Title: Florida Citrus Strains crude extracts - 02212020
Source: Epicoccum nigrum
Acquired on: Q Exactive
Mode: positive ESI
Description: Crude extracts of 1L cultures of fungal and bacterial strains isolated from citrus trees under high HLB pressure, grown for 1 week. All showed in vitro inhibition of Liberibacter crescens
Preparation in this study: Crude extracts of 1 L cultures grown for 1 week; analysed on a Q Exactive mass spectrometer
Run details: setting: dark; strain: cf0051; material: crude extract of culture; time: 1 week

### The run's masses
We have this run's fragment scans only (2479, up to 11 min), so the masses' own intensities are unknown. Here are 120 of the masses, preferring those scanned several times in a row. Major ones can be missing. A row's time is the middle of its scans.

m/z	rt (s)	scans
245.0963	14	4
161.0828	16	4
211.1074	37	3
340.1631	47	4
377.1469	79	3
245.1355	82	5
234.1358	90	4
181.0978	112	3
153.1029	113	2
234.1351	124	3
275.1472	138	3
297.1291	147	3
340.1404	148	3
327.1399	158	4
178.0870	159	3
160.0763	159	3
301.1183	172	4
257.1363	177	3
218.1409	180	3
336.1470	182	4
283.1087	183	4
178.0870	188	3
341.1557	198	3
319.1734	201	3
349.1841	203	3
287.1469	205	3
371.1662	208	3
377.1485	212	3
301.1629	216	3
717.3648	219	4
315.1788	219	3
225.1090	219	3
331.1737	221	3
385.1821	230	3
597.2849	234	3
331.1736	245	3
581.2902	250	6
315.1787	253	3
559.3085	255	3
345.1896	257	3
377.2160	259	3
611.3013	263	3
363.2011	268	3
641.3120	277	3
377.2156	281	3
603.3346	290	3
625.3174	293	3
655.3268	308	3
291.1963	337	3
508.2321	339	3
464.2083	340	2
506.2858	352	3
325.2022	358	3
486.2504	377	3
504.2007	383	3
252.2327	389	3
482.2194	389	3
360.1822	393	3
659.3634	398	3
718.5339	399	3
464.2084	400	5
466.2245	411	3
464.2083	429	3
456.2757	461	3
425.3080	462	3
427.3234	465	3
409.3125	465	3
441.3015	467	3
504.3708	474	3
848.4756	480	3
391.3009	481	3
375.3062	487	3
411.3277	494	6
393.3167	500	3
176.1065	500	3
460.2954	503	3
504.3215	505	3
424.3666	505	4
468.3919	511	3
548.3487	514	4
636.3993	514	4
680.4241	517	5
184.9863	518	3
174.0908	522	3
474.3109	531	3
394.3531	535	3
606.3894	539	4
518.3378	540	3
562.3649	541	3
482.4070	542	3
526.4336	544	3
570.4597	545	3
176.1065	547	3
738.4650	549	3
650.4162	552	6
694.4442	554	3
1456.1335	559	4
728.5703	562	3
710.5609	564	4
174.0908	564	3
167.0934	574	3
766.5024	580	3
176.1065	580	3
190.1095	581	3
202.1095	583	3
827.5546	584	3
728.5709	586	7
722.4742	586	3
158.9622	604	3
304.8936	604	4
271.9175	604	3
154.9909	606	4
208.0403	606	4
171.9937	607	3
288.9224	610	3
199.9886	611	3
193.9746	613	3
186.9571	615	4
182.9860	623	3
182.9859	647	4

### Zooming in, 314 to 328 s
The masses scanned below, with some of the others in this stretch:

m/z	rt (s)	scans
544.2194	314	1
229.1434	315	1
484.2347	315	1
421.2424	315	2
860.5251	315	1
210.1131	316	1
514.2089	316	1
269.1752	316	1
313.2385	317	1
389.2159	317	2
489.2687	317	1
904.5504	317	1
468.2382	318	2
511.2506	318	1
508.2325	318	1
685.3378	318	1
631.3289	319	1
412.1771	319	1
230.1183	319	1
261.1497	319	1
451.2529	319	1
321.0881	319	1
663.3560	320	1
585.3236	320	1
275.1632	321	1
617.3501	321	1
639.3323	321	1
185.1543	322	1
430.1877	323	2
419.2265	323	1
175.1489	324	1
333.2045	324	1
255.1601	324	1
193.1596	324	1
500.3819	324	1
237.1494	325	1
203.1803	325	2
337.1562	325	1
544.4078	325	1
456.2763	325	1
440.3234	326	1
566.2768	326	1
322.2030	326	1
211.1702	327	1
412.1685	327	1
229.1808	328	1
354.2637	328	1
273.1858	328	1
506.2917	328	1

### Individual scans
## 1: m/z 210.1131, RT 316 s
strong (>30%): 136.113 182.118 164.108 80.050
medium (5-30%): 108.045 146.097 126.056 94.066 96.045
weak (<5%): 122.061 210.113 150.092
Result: Likely formula C11H15NO3 ([M+H]+, ion C11H16NO3+). (p = 0.99). Class: Carboxylic acids and derivatives.
Structure candidates for C11H15NO3 [M+H]+, most likely first:
2-(2-formylpyrrol-1-yl)-4-methylpentanoic acid, CC(C)CC(C(=O)O)n1cccc1C=O, p=0.24
2-(2-formylpyrrol-1-yl)-3-methylpentanoic acid, CCC(C)C(C(=O)O)n1cccc1C=O, p=0.15
6-(5-formyl-1H-pyrrol-2-yl)hexanoic acid, O=Cc1ccc(CCCCCC(=O)O)[nH]1, p=0.05
none of these, p=0.56

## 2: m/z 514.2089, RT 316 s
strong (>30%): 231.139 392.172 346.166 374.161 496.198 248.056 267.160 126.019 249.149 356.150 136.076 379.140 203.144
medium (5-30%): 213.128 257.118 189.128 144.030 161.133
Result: The ion is best explained as C27H32NO9+.

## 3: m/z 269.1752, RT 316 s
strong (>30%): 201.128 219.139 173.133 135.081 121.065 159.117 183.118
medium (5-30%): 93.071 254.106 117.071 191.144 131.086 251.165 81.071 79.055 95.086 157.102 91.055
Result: Ion formula C15H25O4+; adduct and structure open. (p = 0.99)

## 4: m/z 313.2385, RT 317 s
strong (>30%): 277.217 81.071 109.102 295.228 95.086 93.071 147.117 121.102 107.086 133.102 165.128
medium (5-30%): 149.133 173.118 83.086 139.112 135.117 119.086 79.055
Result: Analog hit: FA 18:2;O3 | [M+H-H2O]+ | delta +2.0157 | +H2. That gives C18H33O4+. The scaffold is a hypothesis.

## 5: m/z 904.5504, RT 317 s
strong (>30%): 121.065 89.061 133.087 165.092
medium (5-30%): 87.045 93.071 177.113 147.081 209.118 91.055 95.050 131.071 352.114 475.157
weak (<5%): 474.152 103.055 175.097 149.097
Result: Tentatively OCCOCCOCCOCCOCCOCCOCCOCCOCCOCCOCCOCCOCCOCCOCCOCCOCCOCCOc1ccccc1 (C42H78O19, [M+NH4]+). (p = 0.63).
Structure candidates for C42H78O19 [M+NH4]+, most likely first:
OCCOCCOCCOCCOCCOCCOCCOCCOCCOCCOCCOCCOCCOCCOCCOCCOCCOCCOc1ccccc1, p=0.63
none of these, p=0.37

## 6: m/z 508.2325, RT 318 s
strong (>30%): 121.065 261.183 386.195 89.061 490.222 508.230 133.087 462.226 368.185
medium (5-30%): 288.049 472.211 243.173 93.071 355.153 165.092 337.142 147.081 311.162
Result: Neutral losses: H2O to 490.222, 2 H2O to 472.211, CH2O2 to 462.226. Fragments with one fitting formula: 133.087 C6H13O3+, 121.065 C8H9O+, 93.071 C7H9+, 89.061 C4H9O2+. Formula candidates: C27H35NNaO7+, score 0.83. Top candidate: [M+Na]+ of C27H35NO7.

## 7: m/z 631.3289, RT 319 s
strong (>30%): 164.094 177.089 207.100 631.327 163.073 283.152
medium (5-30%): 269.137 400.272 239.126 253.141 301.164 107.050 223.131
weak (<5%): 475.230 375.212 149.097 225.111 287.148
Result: Fragments with one fitting formula: 164.094 C7H10N5+, 107.050 C7H7O+.

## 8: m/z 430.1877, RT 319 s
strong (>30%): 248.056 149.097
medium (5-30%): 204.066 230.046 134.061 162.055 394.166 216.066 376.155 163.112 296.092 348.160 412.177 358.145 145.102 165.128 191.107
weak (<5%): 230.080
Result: Likely formula C23H27NO7 ([M+H]+, ion C23H28NO7+). (p = 0.98)

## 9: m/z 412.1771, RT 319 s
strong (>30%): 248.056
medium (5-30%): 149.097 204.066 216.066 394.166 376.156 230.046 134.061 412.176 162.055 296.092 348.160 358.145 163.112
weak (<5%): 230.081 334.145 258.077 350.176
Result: Appears at about the same time as scan 8, and the two masses fit one molecule, C23H27NO7, as [M+H]+ there and [M+H-H2O]+ here. The ion is then C23H26NO6+.

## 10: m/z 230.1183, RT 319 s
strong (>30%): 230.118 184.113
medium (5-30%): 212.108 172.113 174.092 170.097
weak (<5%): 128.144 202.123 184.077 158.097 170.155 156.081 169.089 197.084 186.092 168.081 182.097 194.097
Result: Likely formula C14H15NO2 ([M+H]+, ion C14H16NO2+). (p = 0.89) Class: Indoles and derivatives.

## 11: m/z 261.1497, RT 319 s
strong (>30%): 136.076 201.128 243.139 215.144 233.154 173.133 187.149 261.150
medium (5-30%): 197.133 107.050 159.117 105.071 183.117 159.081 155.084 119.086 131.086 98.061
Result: Neutral losses: H2O to 243.139, CO to 233.154, CH2O2 to 215.144, C2H4O2 to 201.128. Ion formula C16H21O3+; adduct and structure open. (p = 1.00)

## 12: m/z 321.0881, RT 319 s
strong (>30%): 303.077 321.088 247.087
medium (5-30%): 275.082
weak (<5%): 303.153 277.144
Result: Likely formula C18H12N2O4 ([M+H]+, ion C18H13N2O4+). (p = 0.96)

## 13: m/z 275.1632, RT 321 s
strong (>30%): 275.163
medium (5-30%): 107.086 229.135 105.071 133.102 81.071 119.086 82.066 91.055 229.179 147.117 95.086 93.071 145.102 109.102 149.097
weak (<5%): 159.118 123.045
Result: Fragments with one fitting formula: 133.102 C10H13+, 119.086 C9H11+, 107.086 C8H11+, 105.071 C8H9+, 81.071 C6H9+.

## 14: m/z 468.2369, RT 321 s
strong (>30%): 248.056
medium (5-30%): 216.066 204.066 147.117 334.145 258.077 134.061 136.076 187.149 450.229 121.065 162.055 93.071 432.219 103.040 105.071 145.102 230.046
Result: Fragments with one fitting formula: 147.117 C11H15+, 136.076 C8H10NO+, 121.065 C8H9O+, 103.040 C4H7O3+, 93.071 C7H9+. Formula candidates: C25H35NNaO6+, score 0.35.

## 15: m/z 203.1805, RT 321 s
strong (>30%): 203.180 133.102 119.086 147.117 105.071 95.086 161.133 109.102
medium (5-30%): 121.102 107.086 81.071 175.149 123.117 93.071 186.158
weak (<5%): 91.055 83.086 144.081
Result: Ion formula C15H23+; adduct and structure open. (p = 1.00)

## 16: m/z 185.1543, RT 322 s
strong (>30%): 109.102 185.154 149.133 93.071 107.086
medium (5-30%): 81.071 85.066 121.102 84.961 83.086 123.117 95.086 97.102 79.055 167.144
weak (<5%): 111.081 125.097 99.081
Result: Likely formula C11H20O2 ([M+H]+, ion C11H21O2+). (p = 0.91)

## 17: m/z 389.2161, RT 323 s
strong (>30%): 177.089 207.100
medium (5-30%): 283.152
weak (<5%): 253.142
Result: Likely formula C15H28N6O6 ([M+H]+, ion C15H29N6O6+). (p = 0.88).
Structure candidates for C15H28N6O6 [M+H]+, most likely first:
COCN(COC)c1nc(N(COC)COC)nc(N2COC(C)OC2)n1, p=0.10
COCN(COC)c1nc(N(COC)COC)nc(N(COC)C(C)=O)n1 (in silico), p=0.03
none of these, p=0.87

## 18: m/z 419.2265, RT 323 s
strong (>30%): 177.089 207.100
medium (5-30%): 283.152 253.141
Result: Tentatively COCN(COC)c1nc(N(COC)COC)nc(N(COC)COC(C)=O)n1 (C16H30N6O7, [M+H]+). (p = 0.50). Class: Organonitrogen compounds.
Structure candidates for C16H30N6O7 [M+H]+, most likely first:
COCN(COC)c1nc(N(COC)COC)nc(N(COC)COC(C)=O)n1, p=0.50
none of these, p=0.50

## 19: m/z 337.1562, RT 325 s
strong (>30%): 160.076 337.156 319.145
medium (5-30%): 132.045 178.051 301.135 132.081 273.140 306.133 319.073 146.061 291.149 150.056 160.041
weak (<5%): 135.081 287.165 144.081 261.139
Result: Likely formula C20H20N2O3 ([M+H]+, ion C20H21N2O3+). (p = 0.84)

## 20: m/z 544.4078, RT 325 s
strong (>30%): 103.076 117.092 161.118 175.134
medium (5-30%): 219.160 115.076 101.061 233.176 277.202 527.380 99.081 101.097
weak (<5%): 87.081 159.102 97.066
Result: Likely formula C26H54O10 ([M+NH4]+, ion C26H58NO10+). (p = 0.99).
Structure candidates for C26H54O10 [M+NH4]+, most likely first:
CC(O)COC(C)COC(C)COC(C)COC(C)COC(C)COC(C)COC(C)COCCO (in silico), p=0.15
CCOCC(O)COC(C)COC(C)COC(C)COC(C)COC(C)COC(C)COC(C)CO, p=0.05
CC(CO)OCC(C)OCC(C)OCC(C)OCC(C)OCC(C)OCC(C)OCC(C)OCCO (in silico), p=0.05
none of these, p=0.75

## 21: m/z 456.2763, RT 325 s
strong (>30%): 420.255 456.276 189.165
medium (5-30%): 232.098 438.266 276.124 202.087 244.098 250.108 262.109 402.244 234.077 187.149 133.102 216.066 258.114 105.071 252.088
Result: Ion formula C27H38NO5+; adduct and structure open. (p = 1.00)

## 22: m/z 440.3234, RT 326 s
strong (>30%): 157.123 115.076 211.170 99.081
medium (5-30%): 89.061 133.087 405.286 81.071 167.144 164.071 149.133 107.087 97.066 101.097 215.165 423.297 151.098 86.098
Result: Likely formula C21H42O8 ([M+NH4]+, ion C21H46NO8+). (p = 0.92). Class: Organooxygen compounds.
Structure candidates for C21H42O8 [M+NH4]+, most likely first:
C=CCOCC(C)OCC(C)OCC(C)OCC(C)OCCOCCOCCO (in silico), p=0.20
none of these, p=0.80

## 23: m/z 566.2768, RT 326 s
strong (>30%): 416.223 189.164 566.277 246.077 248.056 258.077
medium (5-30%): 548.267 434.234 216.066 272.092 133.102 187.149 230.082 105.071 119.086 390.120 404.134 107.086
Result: Ion formula C32H40NO8+; adduct and structure open. (p = 0.96)

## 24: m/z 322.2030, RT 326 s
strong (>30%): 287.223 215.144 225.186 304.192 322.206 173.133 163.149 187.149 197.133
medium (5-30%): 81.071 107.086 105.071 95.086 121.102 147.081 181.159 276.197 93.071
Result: Neutral losses: H2O to 304.192, CH2O2 to 276.197. Best ion formula, uncertain: C18H28NO4+. (p = 0.85)

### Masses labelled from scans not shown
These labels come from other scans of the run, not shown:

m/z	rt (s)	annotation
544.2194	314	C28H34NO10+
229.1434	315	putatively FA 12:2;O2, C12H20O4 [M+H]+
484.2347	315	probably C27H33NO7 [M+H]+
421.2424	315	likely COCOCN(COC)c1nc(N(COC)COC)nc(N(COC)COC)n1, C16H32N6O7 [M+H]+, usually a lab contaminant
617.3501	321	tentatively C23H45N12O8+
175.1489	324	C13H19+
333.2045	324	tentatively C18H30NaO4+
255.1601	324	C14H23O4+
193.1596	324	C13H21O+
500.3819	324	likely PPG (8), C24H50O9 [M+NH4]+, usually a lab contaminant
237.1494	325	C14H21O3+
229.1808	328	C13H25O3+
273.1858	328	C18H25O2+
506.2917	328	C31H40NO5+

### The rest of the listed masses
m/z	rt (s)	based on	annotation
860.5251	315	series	probably a PEG-type polymer or detergent, one of a series 44.026 Da apart in neutral mass
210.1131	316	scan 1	probably C11H15NO3 [M+H]+
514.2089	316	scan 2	C27H32NO9+
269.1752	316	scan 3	C15H25O4+
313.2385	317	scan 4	C18H33O4+
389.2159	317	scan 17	probably C15H28N6O6 [M+H]+
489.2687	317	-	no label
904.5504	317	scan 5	tentatively OCCOCCOCCOCCOCCOCCOCCOCCOCCOCCOCCOCCOCCOCCOCCOCCOCCOCCOc1ccccc1, C42H78O19 [M+NH4]+, usually a lab contaminant
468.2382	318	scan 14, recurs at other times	no label (perhaps background, or a peak's tail)
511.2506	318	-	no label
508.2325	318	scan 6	no label
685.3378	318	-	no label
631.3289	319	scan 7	no label
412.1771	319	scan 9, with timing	probably [M+H-H2O]+ of the molecule that gives 430.1877 (C23H27NO7)
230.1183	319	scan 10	probably C14H15NO2 [M+H]+
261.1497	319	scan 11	C16H21O3+
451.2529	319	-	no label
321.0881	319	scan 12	probably C18H12N2O4 [M+H]+
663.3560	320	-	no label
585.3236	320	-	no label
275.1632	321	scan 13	no label
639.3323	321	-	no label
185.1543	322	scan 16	probably C11H20O2 [M+H]+
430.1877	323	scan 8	probably C23H27NO7 [M+H]+
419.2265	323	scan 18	tentatively COCN(COC)c1nc(N(COC)COC)nc(N(COC)COC(C)=O)n1, C16H30N6O7 [M+H]+
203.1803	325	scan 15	C15H23+
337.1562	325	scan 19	probably C20H20N2O3 [M+H]+
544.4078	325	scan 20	probably C26H54O10 [M+NH4]+
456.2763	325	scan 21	C27H38NO5+
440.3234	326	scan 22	probably C21H42O8 [M+NH4]+
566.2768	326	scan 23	C32H40NO8+
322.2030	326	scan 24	tentatively C18H28NO4+
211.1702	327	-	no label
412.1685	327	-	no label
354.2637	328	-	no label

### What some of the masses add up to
- At 323 s, 2 masses probably come from one molecule, C23H27NO7: 430.1877 [M+H]+ and 412.1771 [M+H-H2O]+.